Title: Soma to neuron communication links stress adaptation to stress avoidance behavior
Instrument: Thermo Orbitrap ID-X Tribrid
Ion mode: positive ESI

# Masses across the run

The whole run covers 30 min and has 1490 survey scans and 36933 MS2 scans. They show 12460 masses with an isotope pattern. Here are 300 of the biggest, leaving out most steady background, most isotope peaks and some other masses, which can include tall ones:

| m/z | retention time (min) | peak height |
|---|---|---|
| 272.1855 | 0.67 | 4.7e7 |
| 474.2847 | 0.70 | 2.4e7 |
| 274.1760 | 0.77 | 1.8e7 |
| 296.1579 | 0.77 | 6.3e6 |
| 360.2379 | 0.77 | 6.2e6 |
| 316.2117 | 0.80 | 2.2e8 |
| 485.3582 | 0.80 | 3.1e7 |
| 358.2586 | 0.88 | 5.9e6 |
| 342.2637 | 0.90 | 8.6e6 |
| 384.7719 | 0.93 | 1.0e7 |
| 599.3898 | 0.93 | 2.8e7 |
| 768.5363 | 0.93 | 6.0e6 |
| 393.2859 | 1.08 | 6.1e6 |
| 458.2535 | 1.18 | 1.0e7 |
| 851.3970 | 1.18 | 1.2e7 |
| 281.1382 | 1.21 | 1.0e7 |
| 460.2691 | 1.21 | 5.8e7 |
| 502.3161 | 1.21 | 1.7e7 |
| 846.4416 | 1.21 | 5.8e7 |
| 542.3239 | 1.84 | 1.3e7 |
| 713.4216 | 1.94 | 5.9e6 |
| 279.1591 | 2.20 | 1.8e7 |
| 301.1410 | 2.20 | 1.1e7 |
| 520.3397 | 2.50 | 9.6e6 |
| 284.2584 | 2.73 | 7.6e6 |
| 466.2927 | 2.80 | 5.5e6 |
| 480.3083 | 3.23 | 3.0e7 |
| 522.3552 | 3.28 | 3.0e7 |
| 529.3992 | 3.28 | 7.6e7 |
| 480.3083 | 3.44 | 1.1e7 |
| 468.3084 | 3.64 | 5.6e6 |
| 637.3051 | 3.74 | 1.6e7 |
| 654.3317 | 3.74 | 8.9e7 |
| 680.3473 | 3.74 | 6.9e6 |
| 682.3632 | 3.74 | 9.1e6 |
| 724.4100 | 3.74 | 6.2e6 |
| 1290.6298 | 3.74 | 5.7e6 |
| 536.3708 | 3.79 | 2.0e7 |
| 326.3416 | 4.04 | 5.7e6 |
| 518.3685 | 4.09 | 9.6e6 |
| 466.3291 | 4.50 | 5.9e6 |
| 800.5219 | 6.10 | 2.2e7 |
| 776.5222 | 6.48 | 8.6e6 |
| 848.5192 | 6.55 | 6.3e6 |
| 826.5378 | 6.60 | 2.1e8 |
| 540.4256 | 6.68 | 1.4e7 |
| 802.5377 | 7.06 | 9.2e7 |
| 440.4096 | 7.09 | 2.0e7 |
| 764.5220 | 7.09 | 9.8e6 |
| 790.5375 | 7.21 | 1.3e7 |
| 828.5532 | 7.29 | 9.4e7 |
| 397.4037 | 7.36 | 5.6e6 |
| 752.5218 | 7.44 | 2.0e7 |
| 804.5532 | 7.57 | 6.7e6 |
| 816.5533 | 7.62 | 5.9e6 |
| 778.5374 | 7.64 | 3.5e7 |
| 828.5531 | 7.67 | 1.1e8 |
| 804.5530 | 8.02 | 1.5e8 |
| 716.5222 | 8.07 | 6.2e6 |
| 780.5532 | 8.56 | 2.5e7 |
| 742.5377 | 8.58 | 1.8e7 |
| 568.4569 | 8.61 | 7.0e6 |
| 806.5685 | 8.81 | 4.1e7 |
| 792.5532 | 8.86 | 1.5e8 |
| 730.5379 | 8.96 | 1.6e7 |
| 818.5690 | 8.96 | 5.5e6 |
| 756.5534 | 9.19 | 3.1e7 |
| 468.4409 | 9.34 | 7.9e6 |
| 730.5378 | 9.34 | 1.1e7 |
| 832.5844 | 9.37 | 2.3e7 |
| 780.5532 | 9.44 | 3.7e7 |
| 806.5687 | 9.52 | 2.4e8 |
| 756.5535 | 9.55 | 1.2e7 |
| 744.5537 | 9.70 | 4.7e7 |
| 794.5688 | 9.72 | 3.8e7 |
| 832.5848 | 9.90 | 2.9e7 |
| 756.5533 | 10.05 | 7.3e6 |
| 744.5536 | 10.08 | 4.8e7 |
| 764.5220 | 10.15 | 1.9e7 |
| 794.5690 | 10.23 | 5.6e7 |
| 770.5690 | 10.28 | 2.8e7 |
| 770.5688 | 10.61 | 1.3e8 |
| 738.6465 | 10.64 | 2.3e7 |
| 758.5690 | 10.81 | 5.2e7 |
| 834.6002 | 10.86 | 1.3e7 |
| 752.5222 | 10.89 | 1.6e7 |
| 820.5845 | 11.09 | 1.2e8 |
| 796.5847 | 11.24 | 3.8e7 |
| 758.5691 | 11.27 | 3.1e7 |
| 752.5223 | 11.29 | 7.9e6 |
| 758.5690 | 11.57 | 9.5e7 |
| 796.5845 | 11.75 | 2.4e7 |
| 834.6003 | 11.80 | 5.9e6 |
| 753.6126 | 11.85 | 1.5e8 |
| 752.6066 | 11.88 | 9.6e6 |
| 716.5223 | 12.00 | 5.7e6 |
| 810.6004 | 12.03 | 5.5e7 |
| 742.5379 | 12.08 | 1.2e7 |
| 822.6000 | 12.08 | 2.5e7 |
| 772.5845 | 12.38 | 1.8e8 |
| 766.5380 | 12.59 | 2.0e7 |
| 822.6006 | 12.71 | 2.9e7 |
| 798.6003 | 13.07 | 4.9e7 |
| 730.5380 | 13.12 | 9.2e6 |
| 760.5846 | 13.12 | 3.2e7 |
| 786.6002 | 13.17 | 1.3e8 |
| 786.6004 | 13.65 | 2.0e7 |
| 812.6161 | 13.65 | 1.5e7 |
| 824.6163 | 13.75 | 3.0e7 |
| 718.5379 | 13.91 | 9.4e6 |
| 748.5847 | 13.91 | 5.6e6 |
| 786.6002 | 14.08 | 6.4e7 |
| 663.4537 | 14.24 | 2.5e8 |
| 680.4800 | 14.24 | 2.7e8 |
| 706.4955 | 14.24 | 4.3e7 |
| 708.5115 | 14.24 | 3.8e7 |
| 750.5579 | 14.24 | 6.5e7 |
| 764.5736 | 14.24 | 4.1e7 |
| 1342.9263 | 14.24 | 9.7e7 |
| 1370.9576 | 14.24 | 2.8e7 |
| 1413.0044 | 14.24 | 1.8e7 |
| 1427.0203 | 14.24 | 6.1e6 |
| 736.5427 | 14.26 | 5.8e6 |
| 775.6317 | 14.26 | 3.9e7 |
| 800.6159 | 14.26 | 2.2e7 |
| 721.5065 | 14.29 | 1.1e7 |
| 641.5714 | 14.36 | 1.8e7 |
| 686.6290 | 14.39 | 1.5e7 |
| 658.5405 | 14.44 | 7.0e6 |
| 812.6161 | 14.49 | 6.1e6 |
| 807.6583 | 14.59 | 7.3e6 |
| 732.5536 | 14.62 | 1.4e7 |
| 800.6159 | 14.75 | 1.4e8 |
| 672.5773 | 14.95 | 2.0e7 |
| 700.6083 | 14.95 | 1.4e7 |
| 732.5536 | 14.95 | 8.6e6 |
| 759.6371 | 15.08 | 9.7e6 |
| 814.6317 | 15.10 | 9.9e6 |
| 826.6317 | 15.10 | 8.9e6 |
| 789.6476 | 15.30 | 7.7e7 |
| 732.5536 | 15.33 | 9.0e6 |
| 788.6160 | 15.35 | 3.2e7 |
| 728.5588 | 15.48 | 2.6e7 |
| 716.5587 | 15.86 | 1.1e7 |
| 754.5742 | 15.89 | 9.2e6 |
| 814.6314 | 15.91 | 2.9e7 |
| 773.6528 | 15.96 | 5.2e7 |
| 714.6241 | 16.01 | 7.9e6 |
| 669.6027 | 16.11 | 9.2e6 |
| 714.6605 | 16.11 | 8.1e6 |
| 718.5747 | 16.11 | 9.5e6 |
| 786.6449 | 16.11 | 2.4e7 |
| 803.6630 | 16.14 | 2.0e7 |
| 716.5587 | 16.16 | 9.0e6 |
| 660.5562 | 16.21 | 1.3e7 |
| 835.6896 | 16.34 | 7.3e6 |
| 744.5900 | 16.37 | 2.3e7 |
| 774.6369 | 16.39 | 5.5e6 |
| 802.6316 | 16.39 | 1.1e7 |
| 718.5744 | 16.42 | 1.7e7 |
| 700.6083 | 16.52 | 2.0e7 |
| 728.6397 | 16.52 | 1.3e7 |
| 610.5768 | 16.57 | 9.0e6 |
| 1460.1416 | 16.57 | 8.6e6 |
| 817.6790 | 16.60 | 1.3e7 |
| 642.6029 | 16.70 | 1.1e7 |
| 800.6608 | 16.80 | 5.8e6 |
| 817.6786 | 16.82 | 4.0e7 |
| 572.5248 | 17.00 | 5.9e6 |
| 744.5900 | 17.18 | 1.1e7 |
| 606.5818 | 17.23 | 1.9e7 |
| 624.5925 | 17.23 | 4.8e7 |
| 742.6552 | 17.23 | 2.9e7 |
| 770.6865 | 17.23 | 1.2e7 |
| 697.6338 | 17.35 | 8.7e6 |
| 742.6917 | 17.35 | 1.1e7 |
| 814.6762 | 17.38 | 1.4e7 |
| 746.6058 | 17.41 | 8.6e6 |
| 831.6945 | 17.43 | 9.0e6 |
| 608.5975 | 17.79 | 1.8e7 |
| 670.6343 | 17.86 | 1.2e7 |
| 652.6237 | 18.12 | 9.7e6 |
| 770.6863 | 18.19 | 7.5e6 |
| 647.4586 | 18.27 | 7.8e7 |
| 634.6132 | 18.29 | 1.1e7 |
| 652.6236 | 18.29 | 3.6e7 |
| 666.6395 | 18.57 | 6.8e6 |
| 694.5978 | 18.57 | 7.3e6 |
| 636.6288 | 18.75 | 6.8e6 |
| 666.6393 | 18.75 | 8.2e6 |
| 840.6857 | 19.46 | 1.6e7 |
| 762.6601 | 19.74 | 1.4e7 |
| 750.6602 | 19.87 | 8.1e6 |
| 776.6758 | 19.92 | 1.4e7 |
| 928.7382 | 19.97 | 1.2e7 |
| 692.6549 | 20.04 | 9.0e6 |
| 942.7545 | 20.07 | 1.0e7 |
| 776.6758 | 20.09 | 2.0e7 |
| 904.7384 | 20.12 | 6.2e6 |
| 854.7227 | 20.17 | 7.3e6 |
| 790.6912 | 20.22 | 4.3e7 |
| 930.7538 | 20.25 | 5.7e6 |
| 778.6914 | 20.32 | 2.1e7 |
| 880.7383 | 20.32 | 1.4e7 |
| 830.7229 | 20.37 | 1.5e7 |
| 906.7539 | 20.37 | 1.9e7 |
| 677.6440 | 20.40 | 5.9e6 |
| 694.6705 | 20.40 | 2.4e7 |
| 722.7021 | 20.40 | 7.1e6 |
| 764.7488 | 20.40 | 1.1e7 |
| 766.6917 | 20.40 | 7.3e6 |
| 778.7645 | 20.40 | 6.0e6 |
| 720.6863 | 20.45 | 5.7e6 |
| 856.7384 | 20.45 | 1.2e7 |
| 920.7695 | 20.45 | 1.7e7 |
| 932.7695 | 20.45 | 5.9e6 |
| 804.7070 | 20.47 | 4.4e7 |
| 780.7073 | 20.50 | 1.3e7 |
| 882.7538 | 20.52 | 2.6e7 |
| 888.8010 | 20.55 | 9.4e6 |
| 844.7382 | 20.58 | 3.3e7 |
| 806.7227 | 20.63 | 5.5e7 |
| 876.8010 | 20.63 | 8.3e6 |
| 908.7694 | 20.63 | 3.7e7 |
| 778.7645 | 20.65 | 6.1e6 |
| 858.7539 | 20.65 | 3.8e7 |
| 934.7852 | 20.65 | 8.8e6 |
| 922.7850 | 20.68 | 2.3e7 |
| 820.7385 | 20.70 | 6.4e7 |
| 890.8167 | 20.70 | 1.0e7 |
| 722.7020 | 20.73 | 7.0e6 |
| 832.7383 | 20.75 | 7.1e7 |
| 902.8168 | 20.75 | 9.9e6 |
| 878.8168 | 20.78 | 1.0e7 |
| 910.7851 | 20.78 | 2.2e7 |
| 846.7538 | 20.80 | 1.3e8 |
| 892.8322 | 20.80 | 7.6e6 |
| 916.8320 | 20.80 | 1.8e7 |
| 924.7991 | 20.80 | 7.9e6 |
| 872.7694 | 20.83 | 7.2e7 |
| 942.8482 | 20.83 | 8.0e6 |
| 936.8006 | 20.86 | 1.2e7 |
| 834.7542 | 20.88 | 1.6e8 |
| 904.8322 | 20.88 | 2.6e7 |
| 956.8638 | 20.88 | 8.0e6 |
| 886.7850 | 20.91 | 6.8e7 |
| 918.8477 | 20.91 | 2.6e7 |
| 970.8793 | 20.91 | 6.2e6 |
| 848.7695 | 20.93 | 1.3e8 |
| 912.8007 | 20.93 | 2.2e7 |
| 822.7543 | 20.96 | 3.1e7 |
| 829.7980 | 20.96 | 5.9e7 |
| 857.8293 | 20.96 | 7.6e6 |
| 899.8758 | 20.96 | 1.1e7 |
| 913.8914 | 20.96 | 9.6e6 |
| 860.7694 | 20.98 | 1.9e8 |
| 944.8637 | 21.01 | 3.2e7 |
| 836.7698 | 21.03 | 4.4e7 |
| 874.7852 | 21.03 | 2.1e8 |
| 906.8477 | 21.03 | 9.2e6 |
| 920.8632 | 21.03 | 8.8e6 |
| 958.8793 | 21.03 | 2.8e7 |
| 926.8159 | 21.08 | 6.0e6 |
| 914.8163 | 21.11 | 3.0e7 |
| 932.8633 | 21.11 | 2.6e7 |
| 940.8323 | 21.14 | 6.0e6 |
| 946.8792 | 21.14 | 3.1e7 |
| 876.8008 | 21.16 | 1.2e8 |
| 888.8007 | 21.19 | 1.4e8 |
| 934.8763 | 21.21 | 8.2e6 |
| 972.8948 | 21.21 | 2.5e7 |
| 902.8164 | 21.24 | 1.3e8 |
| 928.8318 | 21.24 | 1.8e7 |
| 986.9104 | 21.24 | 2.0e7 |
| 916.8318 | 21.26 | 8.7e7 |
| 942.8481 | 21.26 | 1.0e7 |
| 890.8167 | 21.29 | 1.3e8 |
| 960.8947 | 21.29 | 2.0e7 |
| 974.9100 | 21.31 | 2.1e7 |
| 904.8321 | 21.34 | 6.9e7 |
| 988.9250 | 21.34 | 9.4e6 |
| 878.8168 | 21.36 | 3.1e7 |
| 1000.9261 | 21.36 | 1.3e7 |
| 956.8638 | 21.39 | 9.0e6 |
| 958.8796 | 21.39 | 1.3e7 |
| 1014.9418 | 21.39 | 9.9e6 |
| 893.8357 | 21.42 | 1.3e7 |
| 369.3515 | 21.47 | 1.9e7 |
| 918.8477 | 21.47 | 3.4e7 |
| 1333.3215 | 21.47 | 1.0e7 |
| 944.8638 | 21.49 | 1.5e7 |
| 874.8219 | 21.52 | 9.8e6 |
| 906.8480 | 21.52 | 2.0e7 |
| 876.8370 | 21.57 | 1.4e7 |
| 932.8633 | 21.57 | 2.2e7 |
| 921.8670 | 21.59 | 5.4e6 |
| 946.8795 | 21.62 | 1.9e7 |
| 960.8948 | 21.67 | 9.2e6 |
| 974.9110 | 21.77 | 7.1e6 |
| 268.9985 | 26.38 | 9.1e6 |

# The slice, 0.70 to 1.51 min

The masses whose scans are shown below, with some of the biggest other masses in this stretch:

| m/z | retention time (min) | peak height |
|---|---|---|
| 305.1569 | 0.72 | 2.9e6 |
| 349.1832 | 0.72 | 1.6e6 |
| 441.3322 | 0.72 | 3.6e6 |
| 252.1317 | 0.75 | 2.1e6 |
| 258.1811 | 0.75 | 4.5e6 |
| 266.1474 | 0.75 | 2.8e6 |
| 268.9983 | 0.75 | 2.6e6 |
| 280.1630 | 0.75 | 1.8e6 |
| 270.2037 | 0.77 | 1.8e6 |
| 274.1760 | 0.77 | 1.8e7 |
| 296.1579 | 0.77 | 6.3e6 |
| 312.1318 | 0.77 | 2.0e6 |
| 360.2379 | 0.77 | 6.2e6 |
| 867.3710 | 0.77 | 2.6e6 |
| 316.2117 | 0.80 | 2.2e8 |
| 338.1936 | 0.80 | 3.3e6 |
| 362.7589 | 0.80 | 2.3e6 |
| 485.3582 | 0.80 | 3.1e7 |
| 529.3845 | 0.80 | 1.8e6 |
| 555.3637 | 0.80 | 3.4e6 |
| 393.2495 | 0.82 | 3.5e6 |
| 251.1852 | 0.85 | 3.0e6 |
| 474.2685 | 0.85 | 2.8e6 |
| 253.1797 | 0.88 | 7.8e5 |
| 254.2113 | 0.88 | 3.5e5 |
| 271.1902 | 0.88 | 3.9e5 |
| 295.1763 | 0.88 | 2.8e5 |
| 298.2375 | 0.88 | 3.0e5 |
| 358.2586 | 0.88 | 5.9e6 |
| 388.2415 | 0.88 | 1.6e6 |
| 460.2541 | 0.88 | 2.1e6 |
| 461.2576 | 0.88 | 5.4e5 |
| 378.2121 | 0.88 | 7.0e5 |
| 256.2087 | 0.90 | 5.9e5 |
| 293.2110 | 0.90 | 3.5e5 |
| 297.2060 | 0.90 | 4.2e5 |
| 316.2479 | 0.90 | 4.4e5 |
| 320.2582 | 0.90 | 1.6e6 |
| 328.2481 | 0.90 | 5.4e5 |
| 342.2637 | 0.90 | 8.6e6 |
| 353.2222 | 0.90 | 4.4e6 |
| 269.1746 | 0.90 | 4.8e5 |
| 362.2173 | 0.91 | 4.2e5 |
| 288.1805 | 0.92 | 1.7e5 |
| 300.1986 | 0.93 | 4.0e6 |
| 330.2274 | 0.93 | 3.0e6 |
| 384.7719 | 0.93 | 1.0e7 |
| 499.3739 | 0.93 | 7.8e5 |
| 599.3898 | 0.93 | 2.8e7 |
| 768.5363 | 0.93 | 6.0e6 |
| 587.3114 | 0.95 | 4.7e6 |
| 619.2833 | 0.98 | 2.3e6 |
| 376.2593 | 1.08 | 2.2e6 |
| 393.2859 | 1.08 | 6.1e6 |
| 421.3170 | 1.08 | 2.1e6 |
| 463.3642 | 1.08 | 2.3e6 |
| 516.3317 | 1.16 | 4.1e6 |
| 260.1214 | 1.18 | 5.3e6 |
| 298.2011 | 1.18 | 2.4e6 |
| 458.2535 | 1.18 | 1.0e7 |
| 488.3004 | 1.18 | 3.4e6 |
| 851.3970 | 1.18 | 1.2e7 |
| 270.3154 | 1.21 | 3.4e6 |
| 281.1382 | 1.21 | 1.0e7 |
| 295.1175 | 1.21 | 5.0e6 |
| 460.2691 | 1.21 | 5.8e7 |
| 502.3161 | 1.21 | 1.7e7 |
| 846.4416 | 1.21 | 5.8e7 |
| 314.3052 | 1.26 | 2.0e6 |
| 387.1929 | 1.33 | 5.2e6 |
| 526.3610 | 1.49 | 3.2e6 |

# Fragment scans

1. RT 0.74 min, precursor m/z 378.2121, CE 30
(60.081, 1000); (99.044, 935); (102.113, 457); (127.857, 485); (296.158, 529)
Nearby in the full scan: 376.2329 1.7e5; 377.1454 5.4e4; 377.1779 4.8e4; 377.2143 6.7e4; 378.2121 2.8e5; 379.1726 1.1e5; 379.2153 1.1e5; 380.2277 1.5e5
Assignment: Best ion formula, uncertain: C17H32NO8+. A better scan would help confirm this.

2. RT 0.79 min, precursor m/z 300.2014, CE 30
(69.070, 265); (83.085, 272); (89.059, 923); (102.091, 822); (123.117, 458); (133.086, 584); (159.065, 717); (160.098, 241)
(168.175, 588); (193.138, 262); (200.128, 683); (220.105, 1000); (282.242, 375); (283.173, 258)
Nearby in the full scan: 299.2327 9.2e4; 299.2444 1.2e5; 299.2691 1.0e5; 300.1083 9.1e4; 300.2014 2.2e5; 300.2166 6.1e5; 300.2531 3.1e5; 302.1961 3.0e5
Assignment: Ion formula C12H30NO7+; adduct and structure open. A better scan would help confirm this. The spectrum may be mixed.

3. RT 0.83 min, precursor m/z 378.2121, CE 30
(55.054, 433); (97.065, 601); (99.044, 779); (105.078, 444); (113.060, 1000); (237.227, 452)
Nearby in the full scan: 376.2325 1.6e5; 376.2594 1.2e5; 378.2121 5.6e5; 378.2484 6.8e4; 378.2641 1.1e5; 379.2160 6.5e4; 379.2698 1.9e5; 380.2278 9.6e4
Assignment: Ion formula C17H32NO8+; adduct and structure open. A better scan would help confirm this.

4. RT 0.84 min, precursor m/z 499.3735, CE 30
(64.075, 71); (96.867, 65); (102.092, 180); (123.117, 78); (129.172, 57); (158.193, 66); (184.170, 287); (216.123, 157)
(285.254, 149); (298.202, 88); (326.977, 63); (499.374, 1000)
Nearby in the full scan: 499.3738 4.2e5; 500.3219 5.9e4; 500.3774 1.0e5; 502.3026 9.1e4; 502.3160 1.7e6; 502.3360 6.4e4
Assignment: Best ion formula, uncertain: C27H51N2O6+.
Chance of each structure for C27H50N2O6 [M+H]+:
CCON1C(C)(C)CC(OC(=O)CCCC(=O)OC2CC(C)(C)N(OCC)C(C)(C)C2)CC1(C)C: 15%
CCCON1C(C(C)C)CC(OC(=O)CC(=O)OC2CC(C(C)C)N(OC)C(C)(C)C2)CC1(C)C: 5%
none of these: 80%

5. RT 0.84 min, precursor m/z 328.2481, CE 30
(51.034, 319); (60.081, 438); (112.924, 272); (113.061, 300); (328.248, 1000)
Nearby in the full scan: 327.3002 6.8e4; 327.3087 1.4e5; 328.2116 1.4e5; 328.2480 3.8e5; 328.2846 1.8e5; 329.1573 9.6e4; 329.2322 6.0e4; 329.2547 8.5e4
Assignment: Ion formula C18H34NO4+; adduct and structure open. A better scan would help confirm this.

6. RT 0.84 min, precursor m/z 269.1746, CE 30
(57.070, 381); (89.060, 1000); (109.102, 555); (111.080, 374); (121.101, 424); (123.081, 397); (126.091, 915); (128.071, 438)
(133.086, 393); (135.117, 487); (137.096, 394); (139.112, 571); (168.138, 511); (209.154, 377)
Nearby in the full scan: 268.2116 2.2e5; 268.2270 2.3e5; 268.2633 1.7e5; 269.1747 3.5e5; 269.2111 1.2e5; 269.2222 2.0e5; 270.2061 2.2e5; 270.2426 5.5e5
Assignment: Ion formula C15H25O4+; adduct and structure open.

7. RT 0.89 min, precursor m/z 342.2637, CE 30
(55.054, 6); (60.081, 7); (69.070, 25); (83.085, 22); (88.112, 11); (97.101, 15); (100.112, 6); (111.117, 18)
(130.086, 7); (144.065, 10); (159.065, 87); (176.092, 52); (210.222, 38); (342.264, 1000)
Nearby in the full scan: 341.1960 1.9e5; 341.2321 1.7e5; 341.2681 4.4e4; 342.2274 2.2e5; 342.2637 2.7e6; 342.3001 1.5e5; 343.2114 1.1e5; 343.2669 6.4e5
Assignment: Ion formula C19H36NO4+; adduct and structure open.

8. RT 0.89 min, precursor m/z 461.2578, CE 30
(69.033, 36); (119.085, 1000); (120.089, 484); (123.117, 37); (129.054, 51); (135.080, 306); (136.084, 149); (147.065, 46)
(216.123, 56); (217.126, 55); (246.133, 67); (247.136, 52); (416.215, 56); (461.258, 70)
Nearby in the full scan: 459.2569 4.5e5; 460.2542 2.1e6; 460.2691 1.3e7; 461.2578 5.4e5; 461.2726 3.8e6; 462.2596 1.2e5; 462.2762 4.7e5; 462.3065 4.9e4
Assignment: Fragments with one fitting formula: 135.080 C9H11O+, 129.054 C6H9O3+, 119.085 C9H11+. No confident formula. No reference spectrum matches. The spectrum may be mixed.

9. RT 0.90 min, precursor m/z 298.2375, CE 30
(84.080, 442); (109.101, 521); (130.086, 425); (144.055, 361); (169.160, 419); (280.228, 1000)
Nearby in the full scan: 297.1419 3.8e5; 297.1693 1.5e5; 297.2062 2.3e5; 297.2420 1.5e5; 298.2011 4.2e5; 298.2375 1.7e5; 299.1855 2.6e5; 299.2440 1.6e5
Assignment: Best ion formula, uncertain: C17H32NO3+. The spectrum may be mixed.

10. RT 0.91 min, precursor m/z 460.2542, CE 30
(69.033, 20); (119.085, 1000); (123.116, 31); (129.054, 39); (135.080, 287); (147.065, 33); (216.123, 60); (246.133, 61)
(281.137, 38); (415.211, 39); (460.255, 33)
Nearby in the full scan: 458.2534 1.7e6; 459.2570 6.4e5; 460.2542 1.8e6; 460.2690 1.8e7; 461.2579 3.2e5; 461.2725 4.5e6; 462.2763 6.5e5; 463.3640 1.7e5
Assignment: Tentative formulas, best first: C22H38NO9+, score 0.91. Assuming C22H38NO9+: fragments: 246.133 C11H20NO5+, 216.123 C10H18NO4+, 135.080 C9H11O+, 119.085 C9H11+. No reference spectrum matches. The spectrum may be mixed.

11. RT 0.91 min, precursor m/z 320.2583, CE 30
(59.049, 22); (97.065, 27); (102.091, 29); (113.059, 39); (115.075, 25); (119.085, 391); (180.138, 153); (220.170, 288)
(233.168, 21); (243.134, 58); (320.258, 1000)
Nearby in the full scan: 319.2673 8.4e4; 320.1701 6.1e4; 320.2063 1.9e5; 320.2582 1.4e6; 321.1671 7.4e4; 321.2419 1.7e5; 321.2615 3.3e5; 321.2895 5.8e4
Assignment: Ion C20H34NO2+, likely [M+H]+ of C20H33NO2; structure open.

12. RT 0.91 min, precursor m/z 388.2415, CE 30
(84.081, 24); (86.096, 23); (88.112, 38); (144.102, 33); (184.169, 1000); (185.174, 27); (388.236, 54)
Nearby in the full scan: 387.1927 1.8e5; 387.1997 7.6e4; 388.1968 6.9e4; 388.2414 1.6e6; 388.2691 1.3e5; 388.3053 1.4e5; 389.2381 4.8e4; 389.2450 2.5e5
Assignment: Ion C22H34N3OS+; neutral C22H33N3OS, RDBE 8; structure open.

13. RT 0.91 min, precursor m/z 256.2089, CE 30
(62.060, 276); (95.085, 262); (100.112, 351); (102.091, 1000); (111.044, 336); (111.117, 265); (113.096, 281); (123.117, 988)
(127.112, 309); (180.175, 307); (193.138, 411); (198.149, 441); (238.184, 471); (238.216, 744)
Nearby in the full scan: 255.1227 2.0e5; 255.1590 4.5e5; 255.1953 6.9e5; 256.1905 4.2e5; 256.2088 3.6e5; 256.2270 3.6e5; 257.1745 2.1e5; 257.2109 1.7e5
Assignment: Fragments with one fitting formula: 123.117 C9H15+, 100.112 C6H14N+, 95.085 C7H11+. No confident formula. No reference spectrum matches. The spectrum may be mixed.

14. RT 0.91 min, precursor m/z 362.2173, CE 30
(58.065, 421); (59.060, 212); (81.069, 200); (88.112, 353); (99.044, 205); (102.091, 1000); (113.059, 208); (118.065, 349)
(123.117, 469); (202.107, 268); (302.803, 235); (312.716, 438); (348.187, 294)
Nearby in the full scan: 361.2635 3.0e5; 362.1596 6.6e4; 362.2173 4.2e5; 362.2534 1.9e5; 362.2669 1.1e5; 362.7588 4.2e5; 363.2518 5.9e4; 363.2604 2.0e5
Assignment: Ion formula C17H32NO7+; adduct and structure open. A better scan would help confirm this. The spectrum may be mixed.

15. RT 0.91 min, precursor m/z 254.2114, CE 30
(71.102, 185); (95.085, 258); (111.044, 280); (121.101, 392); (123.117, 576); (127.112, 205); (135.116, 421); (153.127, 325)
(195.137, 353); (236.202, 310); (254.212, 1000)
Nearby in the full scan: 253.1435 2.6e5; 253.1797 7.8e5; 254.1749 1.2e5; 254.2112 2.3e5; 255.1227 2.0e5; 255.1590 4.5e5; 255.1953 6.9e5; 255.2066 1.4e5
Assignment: Mass differences fit H2O to 236.202, C3H9N to 195.137. Tentatively Geranyl tiglate, CC=C(C)C(=O)OCC=C(C)CCC=C(C)C (C15H24O2, [M+NH4]+). The spectrum may be mixed.
Chance of each structure for C15H24O2 [M+NH4]+:
Geranyl tiglate, CC=C(C)C(=O)OCC=C(C)CCC=C(C)C: 61%
none of these: 39%

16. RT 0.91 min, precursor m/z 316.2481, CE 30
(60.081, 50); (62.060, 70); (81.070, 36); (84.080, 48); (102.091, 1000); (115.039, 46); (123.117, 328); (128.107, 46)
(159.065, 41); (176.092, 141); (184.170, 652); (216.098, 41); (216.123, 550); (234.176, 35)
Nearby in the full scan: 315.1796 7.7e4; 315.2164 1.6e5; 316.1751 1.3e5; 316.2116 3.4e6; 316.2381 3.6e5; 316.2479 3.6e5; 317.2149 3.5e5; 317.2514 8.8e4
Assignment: Fragments: 184.170 C11H22NO+, 102.091 C5H12NO+. Best ion formula, uncertain: C17H34NO4+. The spectrum may be mixed.

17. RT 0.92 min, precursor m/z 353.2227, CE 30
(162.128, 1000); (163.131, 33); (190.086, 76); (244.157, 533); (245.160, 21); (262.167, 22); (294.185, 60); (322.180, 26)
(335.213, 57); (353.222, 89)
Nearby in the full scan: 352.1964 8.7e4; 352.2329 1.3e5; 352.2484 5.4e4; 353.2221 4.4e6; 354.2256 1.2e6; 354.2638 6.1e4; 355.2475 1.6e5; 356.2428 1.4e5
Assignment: Assigned product ions: 294.185 C20H24NO+, 190.086 C11H12NO2+, 162.128 C11H16N+. Ion formula C22H29N2O2+; adduct and structure open.

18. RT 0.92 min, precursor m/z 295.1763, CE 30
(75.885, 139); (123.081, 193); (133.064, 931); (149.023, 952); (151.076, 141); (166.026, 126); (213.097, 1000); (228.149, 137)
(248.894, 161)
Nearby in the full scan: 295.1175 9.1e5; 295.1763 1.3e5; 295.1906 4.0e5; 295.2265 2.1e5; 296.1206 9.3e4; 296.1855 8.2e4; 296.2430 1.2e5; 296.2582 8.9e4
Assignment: Tentative formulas, best first: C14H23N4O3+, score 0.66. The first would be C14H22N4O3 as [M+H]+. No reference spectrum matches. The spectrum may be mixed.

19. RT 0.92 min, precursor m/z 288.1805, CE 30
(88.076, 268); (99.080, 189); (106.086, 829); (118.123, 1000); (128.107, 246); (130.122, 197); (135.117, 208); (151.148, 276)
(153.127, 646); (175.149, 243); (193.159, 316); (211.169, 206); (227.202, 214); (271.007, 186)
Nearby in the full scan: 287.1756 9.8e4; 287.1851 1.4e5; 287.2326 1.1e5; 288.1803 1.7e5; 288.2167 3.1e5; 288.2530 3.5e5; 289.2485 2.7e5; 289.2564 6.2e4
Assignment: Best ion formula, uncertain: C14H26NO5+. A better scan would help confirm this. The spectrum may be mixed.

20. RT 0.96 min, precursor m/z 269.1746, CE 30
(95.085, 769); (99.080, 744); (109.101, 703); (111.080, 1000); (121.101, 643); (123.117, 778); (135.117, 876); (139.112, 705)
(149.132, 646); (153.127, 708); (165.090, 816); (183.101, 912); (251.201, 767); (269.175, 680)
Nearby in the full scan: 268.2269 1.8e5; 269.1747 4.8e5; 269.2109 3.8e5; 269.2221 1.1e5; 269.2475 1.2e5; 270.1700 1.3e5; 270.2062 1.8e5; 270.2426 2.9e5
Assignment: Ion formula C15H25O4+; adduct and structure open.

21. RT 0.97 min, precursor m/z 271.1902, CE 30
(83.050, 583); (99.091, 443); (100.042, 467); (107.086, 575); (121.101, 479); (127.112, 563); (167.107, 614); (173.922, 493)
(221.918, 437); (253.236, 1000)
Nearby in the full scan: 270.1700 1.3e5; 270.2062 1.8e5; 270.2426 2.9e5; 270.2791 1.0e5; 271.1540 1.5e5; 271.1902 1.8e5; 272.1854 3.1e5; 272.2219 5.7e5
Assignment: Best ion formula, uncertain: C15H27O4+. The spectrum may be mixed.

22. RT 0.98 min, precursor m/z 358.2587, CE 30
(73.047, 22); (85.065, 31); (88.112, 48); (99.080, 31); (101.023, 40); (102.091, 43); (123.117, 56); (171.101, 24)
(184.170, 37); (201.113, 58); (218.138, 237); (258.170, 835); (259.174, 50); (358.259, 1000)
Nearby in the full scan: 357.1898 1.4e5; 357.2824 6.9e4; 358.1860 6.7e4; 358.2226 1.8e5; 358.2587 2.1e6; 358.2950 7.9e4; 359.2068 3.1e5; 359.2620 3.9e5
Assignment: Assigned product ions: 258.170 C13H24NO4+, 218.138 C10H20NO4+, 201.113 C10H17O4+, 123.117 C9H15+. Ion C19H36NO5+, likely [M+H]+ of C19H35NO5; structure open. Likely class: Fatty Acyls.
Chance of each structure for C19H35NO5 [M+H]+:
CCC(CC)(C(=O)OC)C(=O)OCCN1C(C)(C)CC(O)CC1(C)C: 16%
CCCCOC(=O)CCC(=O)OCCN1C(C)(C)CC(O)CC1(C)C (in silico): 13%
none of these: 71%

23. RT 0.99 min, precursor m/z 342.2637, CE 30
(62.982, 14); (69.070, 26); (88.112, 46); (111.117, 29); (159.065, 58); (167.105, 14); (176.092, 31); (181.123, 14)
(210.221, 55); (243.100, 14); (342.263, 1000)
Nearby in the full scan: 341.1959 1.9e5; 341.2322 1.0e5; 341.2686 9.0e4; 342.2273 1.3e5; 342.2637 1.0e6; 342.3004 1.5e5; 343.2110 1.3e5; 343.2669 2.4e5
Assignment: Ion formula C19H36NO4+; adduct and structure open.

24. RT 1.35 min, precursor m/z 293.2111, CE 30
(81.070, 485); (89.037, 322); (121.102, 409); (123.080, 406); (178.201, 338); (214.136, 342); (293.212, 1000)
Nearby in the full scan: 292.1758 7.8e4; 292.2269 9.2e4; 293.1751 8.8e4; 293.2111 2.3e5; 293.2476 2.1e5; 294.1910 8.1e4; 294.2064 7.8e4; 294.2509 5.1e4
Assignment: Ion formula C18H29O3+; adduct and structure open. A better scan would help confirm this. The spectrum may be mixed.

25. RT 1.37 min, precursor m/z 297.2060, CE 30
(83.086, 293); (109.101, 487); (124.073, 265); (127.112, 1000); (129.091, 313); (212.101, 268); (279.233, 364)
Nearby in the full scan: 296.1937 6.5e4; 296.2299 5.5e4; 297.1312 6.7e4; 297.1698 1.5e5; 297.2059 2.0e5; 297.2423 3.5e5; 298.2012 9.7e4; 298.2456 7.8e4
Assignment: Best ion formula, uncertain: C17H29O4+. A better scan would help confirm this. The spectrum may be mixed.
Chance of each structure for C17H28O4 [M+H]+:
10-Deoxymethynolide, CCC1OC(=O)C(C)C(O)C(C)CC(C)C(=O)C=CC1C: 11%
none of these: 89%

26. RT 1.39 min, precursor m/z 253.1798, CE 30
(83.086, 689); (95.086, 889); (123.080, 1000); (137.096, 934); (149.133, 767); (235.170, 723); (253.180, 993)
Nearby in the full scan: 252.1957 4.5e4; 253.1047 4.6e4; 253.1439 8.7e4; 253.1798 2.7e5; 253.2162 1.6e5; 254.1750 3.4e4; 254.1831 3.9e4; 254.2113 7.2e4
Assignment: Ion formula C15H25O3+; adduct and structure open.

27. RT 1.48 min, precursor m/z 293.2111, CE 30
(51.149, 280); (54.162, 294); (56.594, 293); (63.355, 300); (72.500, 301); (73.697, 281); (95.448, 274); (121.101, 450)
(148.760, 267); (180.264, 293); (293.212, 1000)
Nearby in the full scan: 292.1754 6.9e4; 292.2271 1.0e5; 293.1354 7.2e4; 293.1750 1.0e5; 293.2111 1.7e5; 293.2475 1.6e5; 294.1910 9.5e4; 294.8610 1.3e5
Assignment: Ion formula C18H29O3+; adduct and structure open. A better scan would help confirm this. Some main peaks are unassigned, so the spectrum may be mixed. The spectrum may be mixed.

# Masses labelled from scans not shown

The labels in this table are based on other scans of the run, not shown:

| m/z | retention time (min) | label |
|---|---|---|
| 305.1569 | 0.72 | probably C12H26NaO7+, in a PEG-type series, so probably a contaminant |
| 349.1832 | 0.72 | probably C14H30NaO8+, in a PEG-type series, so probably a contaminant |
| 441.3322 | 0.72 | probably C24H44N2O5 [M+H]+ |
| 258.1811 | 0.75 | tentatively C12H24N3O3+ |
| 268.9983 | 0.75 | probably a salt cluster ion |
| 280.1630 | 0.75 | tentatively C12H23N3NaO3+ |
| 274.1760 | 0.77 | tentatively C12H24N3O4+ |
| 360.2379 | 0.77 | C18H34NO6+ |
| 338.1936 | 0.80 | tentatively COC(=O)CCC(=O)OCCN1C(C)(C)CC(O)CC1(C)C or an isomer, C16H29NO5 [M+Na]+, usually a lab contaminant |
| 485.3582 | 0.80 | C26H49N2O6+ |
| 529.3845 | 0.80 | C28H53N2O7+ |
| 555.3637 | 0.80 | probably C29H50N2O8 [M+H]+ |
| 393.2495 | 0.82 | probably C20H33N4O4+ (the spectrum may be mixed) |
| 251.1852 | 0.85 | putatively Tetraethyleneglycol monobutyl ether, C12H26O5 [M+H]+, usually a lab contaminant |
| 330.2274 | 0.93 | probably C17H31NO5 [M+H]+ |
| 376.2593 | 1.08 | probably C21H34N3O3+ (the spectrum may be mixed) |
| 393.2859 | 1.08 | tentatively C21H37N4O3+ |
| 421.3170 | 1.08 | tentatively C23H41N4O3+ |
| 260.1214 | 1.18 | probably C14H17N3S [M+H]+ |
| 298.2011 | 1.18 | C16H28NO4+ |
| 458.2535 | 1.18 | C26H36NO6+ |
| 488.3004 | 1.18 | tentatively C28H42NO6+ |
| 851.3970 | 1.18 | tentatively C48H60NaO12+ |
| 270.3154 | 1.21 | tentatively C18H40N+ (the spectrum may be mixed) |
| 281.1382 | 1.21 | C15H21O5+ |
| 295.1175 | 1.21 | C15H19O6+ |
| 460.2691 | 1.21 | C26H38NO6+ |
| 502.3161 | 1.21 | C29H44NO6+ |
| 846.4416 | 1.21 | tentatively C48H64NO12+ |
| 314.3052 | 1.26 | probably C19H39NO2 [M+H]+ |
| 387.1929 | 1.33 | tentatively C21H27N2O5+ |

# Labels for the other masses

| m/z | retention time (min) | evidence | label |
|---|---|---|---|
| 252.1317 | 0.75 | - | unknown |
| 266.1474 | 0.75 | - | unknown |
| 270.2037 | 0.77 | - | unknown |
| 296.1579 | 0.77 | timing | probably [M+Na]+ of the molecule that gives 274.1760 (tentatively C12H23N3O4) |
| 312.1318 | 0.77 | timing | probably [M+K]+ of the molecule that gives 274.1760 (tentatively C12H23N3O4) |
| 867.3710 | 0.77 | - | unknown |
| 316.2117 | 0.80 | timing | probably [M+H]+ of the molecule that gives 338.1936 (tentatively COC(=O)CCC(=O)OCCN1C(C)(C)CC(O)CC1(C)C or an isomer), usually a lab contaminant |
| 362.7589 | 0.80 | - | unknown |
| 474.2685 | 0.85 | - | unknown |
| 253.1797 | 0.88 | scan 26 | C15H25O3+ |
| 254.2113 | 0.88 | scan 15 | tentatively Geranyl tiglate, C15H24O2 [M+NH4]+ (the spectrum may be mixed) |
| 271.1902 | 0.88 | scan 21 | tentatively C15H27O4+ (the spectrum may be mixed) |
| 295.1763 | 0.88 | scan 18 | unknown |
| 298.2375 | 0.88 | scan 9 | tentatively C17H32NO3+ (the spectrum may be mixed) |
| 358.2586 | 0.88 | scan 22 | probably C19H35NO5 [M+H]+ |
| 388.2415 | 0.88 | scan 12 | C22H34N3OS+ |
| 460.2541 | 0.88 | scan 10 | unknown |
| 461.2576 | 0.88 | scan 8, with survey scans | probably an isotope peak of 460.2541 |
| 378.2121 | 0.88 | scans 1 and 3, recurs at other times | tentatively C17H32NO8+ (perhaps background, or a peak's tail) |
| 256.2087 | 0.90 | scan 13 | unknown |
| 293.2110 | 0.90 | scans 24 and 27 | probably C18H29O3+ (the spectrum may be mixed) |
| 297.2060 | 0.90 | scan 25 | tentatively C17H29O4+ (the spectrum may be mixed) |
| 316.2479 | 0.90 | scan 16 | tentatively C17H34NO4+ (the spectrum may be mixed) |
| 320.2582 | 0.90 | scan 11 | probably C20H33NO2 [M+H]+ |
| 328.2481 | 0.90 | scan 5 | probably C18H34NO4+ |
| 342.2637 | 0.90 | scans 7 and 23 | C19H36NO4+ |
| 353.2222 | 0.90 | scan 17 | C22H29N2O2+ |
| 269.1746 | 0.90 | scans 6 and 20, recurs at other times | C15H25O4+ (perhaps background, or a peak's tail) |
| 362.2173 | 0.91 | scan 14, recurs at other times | probably C17H32NO7+ (the spectrum may be mixed) (perhaps background, or a peak's tail) |
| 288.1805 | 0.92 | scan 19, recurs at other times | tentatively C14H26NO5+ (the spectrum may be mixed) (perhaps background, or a peak's tail) |
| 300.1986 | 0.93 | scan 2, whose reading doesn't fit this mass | unknown |
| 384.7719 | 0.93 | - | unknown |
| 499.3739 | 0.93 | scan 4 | tentatively C27H51N2O6+ |
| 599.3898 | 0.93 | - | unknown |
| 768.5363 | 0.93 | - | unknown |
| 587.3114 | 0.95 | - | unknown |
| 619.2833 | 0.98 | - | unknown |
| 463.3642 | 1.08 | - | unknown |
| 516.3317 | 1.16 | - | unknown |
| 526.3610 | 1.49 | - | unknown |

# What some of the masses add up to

- At 0.77 min, 3 masses probably come from one molecule, C12H23N3O4: 274.1760 [M+H]+, 296.1579 [M+Na]+ and 312.1318 [M+K]+.
- At 0.80 min, 2 masses probably come from one molecule, tentatively COC(=O)CCC(=O)OCCN1C(C)(C)CC(O)CC1(C)C or an isomer (C16H29NO5), usually a lab contaminant: 338.1936 [M+Na]+ and 316.2117 [M+H]+.